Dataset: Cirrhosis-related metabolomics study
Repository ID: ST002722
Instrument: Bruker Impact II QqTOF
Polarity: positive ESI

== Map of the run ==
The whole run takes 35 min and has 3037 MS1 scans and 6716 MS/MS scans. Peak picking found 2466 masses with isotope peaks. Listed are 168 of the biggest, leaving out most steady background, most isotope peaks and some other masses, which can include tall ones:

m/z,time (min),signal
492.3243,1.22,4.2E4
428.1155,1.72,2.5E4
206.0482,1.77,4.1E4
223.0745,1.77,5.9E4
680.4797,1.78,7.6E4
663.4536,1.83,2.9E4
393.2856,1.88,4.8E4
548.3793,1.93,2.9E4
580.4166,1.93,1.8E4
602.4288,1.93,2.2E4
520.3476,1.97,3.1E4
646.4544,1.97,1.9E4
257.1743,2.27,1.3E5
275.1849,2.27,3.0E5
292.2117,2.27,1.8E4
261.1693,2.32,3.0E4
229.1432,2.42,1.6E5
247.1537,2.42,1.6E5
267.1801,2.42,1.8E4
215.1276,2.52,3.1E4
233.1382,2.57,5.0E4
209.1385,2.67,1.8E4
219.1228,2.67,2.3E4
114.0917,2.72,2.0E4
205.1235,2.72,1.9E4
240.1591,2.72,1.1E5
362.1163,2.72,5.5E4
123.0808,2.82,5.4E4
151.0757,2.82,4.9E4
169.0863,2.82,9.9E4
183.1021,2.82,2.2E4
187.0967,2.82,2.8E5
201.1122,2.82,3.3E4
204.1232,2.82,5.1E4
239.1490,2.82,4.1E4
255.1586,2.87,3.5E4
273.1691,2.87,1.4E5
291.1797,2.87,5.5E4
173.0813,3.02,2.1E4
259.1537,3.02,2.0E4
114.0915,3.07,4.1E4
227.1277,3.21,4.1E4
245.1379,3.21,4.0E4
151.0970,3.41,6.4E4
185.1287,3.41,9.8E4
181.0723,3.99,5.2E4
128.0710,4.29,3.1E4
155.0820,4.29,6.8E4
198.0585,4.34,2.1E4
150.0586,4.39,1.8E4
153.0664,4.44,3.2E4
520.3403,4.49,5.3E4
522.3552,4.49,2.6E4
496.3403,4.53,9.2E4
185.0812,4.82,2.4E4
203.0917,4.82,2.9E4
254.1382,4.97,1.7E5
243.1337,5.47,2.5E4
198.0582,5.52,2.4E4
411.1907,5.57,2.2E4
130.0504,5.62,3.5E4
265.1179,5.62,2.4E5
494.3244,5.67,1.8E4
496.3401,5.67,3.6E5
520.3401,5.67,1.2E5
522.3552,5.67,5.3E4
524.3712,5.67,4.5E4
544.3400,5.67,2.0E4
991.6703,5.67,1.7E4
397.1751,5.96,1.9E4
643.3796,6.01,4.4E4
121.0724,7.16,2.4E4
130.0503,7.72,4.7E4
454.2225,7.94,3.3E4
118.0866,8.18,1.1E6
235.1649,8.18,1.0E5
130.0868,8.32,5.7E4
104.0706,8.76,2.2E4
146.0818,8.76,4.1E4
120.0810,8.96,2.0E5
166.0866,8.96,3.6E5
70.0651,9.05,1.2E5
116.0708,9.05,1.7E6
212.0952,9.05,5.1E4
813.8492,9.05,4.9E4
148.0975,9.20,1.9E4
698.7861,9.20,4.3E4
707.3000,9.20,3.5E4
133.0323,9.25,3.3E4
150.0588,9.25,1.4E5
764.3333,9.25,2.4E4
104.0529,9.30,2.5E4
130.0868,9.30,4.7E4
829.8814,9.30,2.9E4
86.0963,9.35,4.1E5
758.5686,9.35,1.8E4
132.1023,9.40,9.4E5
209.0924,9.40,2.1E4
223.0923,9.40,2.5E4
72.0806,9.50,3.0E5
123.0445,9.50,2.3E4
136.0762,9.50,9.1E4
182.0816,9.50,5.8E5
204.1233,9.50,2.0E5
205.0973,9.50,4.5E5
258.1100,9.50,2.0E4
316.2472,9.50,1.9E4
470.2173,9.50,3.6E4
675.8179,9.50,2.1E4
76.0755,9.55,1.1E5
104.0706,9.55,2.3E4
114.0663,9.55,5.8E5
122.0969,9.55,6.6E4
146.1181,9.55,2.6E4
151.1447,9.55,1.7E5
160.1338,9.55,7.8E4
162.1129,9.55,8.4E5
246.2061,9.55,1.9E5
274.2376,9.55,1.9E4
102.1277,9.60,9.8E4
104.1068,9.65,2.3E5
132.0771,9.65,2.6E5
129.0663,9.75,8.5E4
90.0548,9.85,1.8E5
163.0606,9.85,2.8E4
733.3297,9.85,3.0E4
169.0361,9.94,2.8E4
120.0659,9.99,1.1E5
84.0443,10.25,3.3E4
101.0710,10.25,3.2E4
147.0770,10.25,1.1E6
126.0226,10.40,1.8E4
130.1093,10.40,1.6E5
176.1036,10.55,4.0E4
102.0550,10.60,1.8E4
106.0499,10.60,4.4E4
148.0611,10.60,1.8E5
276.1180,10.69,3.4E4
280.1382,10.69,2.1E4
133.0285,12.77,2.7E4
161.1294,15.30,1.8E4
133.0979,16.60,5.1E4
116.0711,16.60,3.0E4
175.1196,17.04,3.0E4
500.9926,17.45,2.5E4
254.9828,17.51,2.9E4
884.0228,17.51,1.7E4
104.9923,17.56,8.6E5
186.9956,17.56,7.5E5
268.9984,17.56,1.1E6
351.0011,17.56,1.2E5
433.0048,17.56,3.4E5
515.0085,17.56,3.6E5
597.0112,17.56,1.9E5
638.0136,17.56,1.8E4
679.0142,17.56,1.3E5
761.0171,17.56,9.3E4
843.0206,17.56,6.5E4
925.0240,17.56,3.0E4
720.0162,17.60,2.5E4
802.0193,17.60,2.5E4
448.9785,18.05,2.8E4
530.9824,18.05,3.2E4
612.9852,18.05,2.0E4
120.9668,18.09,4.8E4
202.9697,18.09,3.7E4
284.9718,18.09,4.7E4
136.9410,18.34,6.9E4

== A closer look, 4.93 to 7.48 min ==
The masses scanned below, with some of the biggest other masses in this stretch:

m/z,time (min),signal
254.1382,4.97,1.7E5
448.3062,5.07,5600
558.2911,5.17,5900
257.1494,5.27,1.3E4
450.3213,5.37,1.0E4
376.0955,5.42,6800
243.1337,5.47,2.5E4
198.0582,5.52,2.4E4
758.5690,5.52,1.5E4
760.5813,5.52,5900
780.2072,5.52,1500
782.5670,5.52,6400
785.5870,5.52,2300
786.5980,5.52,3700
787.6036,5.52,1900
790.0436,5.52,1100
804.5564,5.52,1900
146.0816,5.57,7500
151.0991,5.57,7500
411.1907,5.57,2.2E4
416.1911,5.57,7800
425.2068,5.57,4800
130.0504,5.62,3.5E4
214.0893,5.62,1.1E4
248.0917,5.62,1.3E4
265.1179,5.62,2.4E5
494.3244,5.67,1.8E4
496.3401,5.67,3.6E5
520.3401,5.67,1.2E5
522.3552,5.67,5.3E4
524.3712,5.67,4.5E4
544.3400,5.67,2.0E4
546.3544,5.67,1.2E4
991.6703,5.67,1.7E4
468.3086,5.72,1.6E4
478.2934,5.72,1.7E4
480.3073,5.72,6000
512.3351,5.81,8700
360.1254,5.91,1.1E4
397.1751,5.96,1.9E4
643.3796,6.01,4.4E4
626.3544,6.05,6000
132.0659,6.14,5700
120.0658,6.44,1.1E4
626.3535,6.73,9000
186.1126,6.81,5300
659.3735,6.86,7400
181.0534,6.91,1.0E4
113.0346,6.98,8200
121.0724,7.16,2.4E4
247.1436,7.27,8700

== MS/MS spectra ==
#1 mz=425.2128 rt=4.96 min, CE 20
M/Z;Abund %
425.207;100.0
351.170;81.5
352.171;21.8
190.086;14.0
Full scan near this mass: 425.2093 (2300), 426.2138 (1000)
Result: [M+H]+ of C24H28N2O5: benazepril, CCOC(=O)C(CCc1ccccc1)NC1CCc2ccccc2N(CC(=O)O)C1=O, or an isomer much like it. Class: Carboxylic acids and derivatives.
Fragment ions: 190.086 = C11H12NO2+ | 351.170 = C21H23N2O3+ (loss of C3H6O2) | 425.207 = C24H29N2O5+ (precursor)
Chance of each structure for C24H28N2O5 [M+H]+: benazepril, CCOC(=O)C(CCc1ccccc1)NC1CCc2ccccc2N(CC(=O)O)C1=O 0.44 | other 0.56

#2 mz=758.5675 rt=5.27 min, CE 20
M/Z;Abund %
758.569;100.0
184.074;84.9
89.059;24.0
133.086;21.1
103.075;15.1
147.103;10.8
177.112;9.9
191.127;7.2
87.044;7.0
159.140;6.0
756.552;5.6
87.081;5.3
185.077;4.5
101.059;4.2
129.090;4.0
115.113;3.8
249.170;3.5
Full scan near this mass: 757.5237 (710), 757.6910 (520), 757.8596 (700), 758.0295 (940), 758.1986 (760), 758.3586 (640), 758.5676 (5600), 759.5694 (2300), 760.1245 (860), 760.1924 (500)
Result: Fragments are those of a phosphatidylcholine. Mass fits PC 34:2, C42H80NO8P, as [M+H]+. Only the total of carbons and double bonds is known.
Fragment ions: 87.044 = C4H7O2+ | 87.081 = C5H11O+ | 101.059 = C5H9O2+ | 103.075 = C5H11O2+ | 115.113 = C7H15O+ | 129.090 = C7H13O2+ | 147.103 = C7H15O3+ | 159.140 = C9H19O2+ | 184.074 = C5H15NO4P+ | 191.127 = C9H19O4+ | 249.170 = C12H25O5+ | 758.569 = C42H81NO8P+ (precursor)

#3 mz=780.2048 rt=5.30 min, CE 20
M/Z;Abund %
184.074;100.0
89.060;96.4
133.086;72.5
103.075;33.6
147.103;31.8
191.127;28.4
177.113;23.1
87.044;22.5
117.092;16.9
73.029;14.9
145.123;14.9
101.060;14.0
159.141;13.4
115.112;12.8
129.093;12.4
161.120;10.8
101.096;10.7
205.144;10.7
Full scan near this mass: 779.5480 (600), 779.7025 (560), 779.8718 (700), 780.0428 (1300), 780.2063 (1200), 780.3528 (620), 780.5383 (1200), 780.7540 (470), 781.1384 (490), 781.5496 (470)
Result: Small ions: 129.093 C7H13O2+, 89.060 C4H9O2+, 87.044 C4H7O2+, 73.029 C3H5O2+. Commonly read as 89.060 (polyethylene glycol unit), though other structures fit. Formula: undetermined. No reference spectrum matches. The spectrum may be mixed.

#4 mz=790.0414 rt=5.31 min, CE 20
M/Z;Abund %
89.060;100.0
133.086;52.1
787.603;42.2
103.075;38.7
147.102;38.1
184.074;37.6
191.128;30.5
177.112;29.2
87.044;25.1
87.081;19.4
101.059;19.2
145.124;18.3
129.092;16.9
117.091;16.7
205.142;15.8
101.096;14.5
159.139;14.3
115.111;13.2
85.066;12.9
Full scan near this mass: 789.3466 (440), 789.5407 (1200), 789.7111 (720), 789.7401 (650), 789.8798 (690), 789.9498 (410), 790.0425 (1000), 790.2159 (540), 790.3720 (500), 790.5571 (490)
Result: Small ions: 89.060 C4H9O2+, 87.044 C4H7O2+. Commonly read as 89.060 (polyethylene glycol unit), though other structures fit. Formula: undetermined. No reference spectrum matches. The spectrum may be mixed.

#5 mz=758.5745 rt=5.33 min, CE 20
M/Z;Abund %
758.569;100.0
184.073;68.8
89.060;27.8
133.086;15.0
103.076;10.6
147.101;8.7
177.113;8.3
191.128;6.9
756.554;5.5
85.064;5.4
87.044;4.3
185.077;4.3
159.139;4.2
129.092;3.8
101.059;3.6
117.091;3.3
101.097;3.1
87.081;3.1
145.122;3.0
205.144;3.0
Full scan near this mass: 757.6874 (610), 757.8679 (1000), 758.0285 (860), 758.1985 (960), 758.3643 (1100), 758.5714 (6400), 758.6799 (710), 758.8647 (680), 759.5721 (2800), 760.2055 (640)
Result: C42H81NO8P+; most likely C42H80NO8P as [M+H]+. No structure assigned. Class: Glycerophospholipids.
Fragment ions: 85.064 = C5H9O+ | 87.044 = C4H7O2+ | 87.081 = C5H11O+ | 101.059 = C5H9O2+ | 101.097 = C6H13O+ | 103.076 = C5H11O2+ | 117.091 = C6H13O2+ | 129.092 = C7H13O2+ | 145.122 = C8H17O2+ | 147.101 = C7H15O3+ | 159.139 = C9H19O2+ | 184.073 = C5H15NO4P+ | 191.128 = C9H19O4+ | 205.144 = C10H21O4+ | 758.569 = C42H81NO8P+ (precursor)

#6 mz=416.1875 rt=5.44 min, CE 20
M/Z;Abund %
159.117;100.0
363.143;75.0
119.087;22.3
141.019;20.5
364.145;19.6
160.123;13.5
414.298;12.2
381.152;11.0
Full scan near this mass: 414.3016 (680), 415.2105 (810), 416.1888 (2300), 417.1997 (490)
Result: C19H30NO9+; most likely C19H26O9 as [M+NH4]+. No structure assigned.
Fragment ions: 119.087 = C9H11+ | 141.019 = C6H5O4+ | 159.117 = C12H15+ | 363.143 = C19H23O7+ (loss of 2 H2O + NH3) | 381.152 = C19H25O8+ (loss of H2O + NH3)

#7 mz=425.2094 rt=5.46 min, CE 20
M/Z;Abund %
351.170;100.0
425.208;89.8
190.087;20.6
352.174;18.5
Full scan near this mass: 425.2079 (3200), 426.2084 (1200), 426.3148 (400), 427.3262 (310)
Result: [M+H]+ of C24H28N2O5: benazepril, CCOC(=O)C(CCc1ccccc1)NC1CCc2ccccc2N(CC(=O)O)C1=O, or an isomer much like it. Class: Carboxylic acids and derivatives.
Fragment ions: 190.087 = C11H12NO2+ | 351.170 = C21H23N2O3+ (loss of C3H6O2) | 425.208 = C24H29N2O5+ (precursor)
Chance of each structure for C24H28N2O5 [M+H]+: benazepril, CCOC(=O)C(CCc1ccccc1)NC1CCc2ccccc2N(CC(=O)O)C1=O 0.44 | other 0.56

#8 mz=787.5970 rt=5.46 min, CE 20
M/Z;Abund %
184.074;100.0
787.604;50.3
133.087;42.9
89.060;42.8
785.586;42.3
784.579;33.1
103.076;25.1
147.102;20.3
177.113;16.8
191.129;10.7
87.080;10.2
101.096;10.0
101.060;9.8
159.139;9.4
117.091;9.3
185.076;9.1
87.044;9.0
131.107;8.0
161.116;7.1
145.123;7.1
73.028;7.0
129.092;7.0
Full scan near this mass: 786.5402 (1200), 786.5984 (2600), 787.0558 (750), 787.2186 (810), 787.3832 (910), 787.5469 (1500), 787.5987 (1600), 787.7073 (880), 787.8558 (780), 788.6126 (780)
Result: Small ions: 89.060 C4H9O2+, 87.044 C4H7O2+, 73.028 C3H5O2+. Commonly read as 89.060 (polyethylene glycol unit), though other structures fit. Formula: undetermined. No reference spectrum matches. The spectrum may be mixed.

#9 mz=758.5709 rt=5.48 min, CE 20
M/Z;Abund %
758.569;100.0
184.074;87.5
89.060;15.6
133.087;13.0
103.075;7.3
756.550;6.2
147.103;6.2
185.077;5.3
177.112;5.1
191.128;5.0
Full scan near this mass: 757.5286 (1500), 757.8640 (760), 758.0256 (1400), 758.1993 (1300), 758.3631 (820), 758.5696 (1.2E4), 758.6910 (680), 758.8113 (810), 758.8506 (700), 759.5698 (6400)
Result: PC 34:2, C42H80NO8P, [M+H]+; phosphatidylcholine by its class-specific fragments. Sum composition; the individual chains are not resolved.
Fragment ions: 103.075 = C5H11O2+ | 147.103 = C7H15O3+ | 184.074 = C5H15NO4P+ | 191.128 = C9H19O4+ | 758.569 = C42H81NO8P+ (precursor)

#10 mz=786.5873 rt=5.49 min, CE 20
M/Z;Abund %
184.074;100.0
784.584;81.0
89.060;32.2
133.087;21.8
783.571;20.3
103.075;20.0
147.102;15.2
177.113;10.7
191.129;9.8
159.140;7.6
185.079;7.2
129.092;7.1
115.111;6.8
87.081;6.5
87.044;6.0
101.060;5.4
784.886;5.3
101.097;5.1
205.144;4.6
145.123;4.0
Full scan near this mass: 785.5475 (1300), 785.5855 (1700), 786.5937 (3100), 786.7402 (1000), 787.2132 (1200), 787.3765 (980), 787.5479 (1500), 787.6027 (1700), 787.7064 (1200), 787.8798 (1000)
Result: Small ions: 89.060 C4H9O2+, 87.044 C4H7O2+. Commonly read as 89.060 (polyethylene glycol unit), though other structures fit. Formula: undetermined. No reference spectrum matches. The spectrum may be mixed.

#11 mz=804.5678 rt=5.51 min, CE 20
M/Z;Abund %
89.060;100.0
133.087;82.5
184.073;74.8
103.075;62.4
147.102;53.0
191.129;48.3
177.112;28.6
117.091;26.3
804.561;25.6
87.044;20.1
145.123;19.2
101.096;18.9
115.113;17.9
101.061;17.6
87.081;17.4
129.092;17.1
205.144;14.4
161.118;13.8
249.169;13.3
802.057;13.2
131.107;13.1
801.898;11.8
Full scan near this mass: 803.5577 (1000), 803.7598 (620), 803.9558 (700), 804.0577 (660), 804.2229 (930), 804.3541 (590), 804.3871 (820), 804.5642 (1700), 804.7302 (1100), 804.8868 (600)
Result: Small ions: 89.060 C4H9O2+, 87.044 C4H7O2+. Commonly read as 89.060 (polyethylene glycol unit), though other structures fit. Formula: undetermined. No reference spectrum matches. The spectrum may be mixed.

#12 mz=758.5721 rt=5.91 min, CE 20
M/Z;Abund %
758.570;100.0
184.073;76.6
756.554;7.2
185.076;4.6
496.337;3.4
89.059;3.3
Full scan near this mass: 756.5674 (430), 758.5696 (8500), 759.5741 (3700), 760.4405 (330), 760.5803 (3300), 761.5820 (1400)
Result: phosphatidylcholine; PC 34:2; C42H80NO8P; [M+H]+.
Fragment ions: 184.073 = C5H15NO4P+ | 496.337 = C24H51NO7P+ | 758.570 = C42H81NO8P+ (precursor)

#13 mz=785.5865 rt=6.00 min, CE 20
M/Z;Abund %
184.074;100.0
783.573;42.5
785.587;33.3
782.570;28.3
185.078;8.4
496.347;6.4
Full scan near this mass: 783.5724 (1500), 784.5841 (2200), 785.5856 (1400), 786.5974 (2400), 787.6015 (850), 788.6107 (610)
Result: Probably PC 36:3, C44H82NO8P, as [M+H]+. What was isolated is the M+1 isotope of that ion.

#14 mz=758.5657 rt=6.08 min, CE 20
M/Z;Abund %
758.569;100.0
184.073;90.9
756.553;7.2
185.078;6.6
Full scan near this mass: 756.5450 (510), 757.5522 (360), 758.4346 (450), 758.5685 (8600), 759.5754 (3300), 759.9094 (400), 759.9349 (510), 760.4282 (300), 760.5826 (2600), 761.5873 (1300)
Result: Lipid: PC 34:2 (C42H80NO8P, [M+H]+).
Fragment ions: 184.073 = C5H15NO4P+ | 758.569 = C42H81NO8P+ (precursor)

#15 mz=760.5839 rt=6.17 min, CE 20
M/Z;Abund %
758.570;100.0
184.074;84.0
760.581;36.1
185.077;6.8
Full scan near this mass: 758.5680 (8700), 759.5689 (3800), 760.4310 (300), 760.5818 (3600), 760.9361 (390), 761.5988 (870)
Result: The ion is C42H83NO8P+.

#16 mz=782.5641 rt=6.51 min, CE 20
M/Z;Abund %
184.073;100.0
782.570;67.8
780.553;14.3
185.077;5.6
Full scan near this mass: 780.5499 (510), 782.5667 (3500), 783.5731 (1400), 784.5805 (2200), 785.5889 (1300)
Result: Ion formula probably C44H81NO8P+.
Fragment ions: 184.073 = C5H15NO4P+ | 782.570 = C44H81NO8P+ (precursor)

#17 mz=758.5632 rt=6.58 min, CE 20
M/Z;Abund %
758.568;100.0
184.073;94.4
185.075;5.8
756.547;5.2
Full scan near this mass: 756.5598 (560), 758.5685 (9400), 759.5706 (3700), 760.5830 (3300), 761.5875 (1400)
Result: A weak lead: PC 34:2, C42H80NO8P, [M+H]+. A better scan would help confirm this.
Fragment ions: 184.073 = C5H15NO4P+ | 758.568 = C42H81NO8P+ (precursor)

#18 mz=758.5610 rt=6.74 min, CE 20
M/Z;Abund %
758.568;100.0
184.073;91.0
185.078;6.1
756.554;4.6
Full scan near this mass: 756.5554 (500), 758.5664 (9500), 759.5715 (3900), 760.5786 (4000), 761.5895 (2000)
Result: Probably PC 34:2, C42H80NO8P, as [M+H]+. A better scan would help confirm this.
Fragment ions: 184.073 = C5H15NO4P+ | 758.568 = C42H81NO8P+ (precursor)

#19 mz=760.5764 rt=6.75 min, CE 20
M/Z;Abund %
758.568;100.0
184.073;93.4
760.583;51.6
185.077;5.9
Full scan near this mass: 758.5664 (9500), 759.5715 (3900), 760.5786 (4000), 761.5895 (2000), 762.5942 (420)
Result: Probably PC 34:2, C42H80NO8P, as [M+H]+. What was isolated is the M+2 isotope of that ion.

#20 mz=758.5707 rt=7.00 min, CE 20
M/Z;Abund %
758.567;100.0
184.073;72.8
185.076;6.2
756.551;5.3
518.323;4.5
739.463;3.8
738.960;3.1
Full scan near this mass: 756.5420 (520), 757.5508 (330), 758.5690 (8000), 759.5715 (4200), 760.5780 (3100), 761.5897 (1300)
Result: Level 3: PC 34:2 | C42H80NO8P | [M+H]+.
Fragment ions: 184.073 = C5H15NO4P+ | 518.323 = C26H49NO7P+ | 758.567 = C42H81NO8P+ (precursor)

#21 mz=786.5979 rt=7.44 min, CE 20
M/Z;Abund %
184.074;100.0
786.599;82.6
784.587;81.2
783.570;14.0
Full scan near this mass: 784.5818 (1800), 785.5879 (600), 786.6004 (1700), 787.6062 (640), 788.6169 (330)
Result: The ion is C44H85NO8P+. Class: Glycerophospholipids. A better scan would help confirm this.
Fragment ions: 184.074 = C5H15NO4P+ | 786.599 = C44H85NO8P+ (precursor)

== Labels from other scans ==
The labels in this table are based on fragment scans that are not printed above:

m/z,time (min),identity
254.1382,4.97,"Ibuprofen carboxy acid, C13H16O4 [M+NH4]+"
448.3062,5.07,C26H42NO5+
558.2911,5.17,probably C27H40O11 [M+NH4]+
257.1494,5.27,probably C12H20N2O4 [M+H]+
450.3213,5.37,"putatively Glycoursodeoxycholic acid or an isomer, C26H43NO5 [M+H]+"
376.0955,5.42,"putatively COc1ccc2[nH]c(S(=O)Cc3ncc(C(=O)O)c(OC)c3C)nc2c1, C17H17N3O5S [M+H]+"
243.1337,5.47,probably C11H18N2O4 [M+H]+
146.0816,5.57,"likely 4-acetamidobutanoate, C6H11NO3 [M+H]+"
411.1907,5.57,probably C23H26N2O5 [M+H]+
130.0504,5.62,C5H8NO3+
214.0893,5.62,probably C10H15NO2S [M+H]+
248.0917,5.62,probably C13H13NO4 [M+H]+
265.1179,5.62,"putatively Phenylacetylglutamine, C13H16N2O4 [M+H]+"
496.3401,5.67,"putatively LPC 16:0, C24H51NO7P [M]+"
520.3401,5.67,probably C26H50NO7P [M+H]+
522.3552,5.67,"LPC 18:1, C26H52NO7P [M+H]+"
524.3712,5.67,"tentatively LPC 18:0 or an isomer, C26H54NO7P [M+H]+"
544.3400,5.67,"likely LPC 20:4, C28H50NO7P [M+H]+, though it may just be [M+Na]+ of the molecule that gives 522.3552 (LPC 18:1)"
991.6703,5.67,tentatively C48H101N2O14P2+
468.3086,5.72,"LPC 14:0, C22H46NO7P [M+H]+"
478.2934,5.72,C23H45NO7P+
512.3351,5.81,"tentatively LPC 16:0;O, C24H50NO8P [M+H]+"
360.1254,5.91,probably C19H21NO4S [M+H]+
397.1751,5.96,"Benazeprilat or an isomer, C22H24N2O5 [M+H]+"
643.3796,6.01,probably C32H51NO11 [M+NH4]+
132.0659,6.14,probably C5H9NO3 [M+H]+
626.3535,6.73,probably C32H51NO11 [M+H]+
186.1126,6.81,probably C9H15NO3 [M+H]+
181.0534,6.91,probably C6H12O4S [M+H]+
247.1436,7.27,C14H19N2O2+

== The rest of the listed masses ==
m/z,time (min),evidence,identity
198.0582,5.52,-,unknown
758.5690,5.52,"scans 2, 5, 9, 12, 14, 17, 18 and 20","PC 34:2, C42H80NO8P [M+H]+"
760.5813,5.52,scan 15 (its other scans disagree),probably C42H83NO8P+
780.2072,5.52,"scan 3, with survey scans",probably an isotope peak of 779.5444
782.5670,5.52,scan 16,tentatively C44H81NO8P+
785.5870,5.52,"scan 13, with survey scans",probably an isotope peak of 784.5826
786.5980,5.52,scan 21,probably C44H85NO8P+
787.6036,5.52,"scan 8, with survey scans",probably an isotope peak of 786.5980
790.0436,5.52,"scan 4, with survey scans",probably an isotope peak of 789.3820
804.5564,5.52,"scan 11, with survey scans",probably an isotope peak of 804.2281
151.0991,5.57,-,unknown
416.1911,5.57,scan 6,probably C19H26O9 [M+NH4]+
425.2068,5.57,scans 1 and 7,"benazepril or an isomer, C24H28N2O5 [M+H]+"
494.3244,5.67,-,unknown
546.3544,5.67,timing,probably [M+Na]+ of the molecule that gives 524.3712 (tentatively LPC 18:0 or an isomer)
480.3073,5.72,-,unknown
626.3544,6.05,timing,probably [M+H]+ of the molecule that gives 643.3796 (C32H51NO11)
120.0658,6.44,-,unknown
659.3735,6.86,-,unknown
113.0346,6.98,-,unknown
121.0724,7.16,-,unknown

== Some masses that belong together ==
- At 5.67 min, 2 masses probably come from one molecule, tentatively LPC 18:0 or an isomer (C26H54NO7P): 524.3712 [M+H]+ and 546.3544 [M+Na]+.
- At 6.01 min, 2 masses probably come from one molecule, C32H51NO11: 643.3796 [M+NH4]+ and 626.3544 [M+H]+.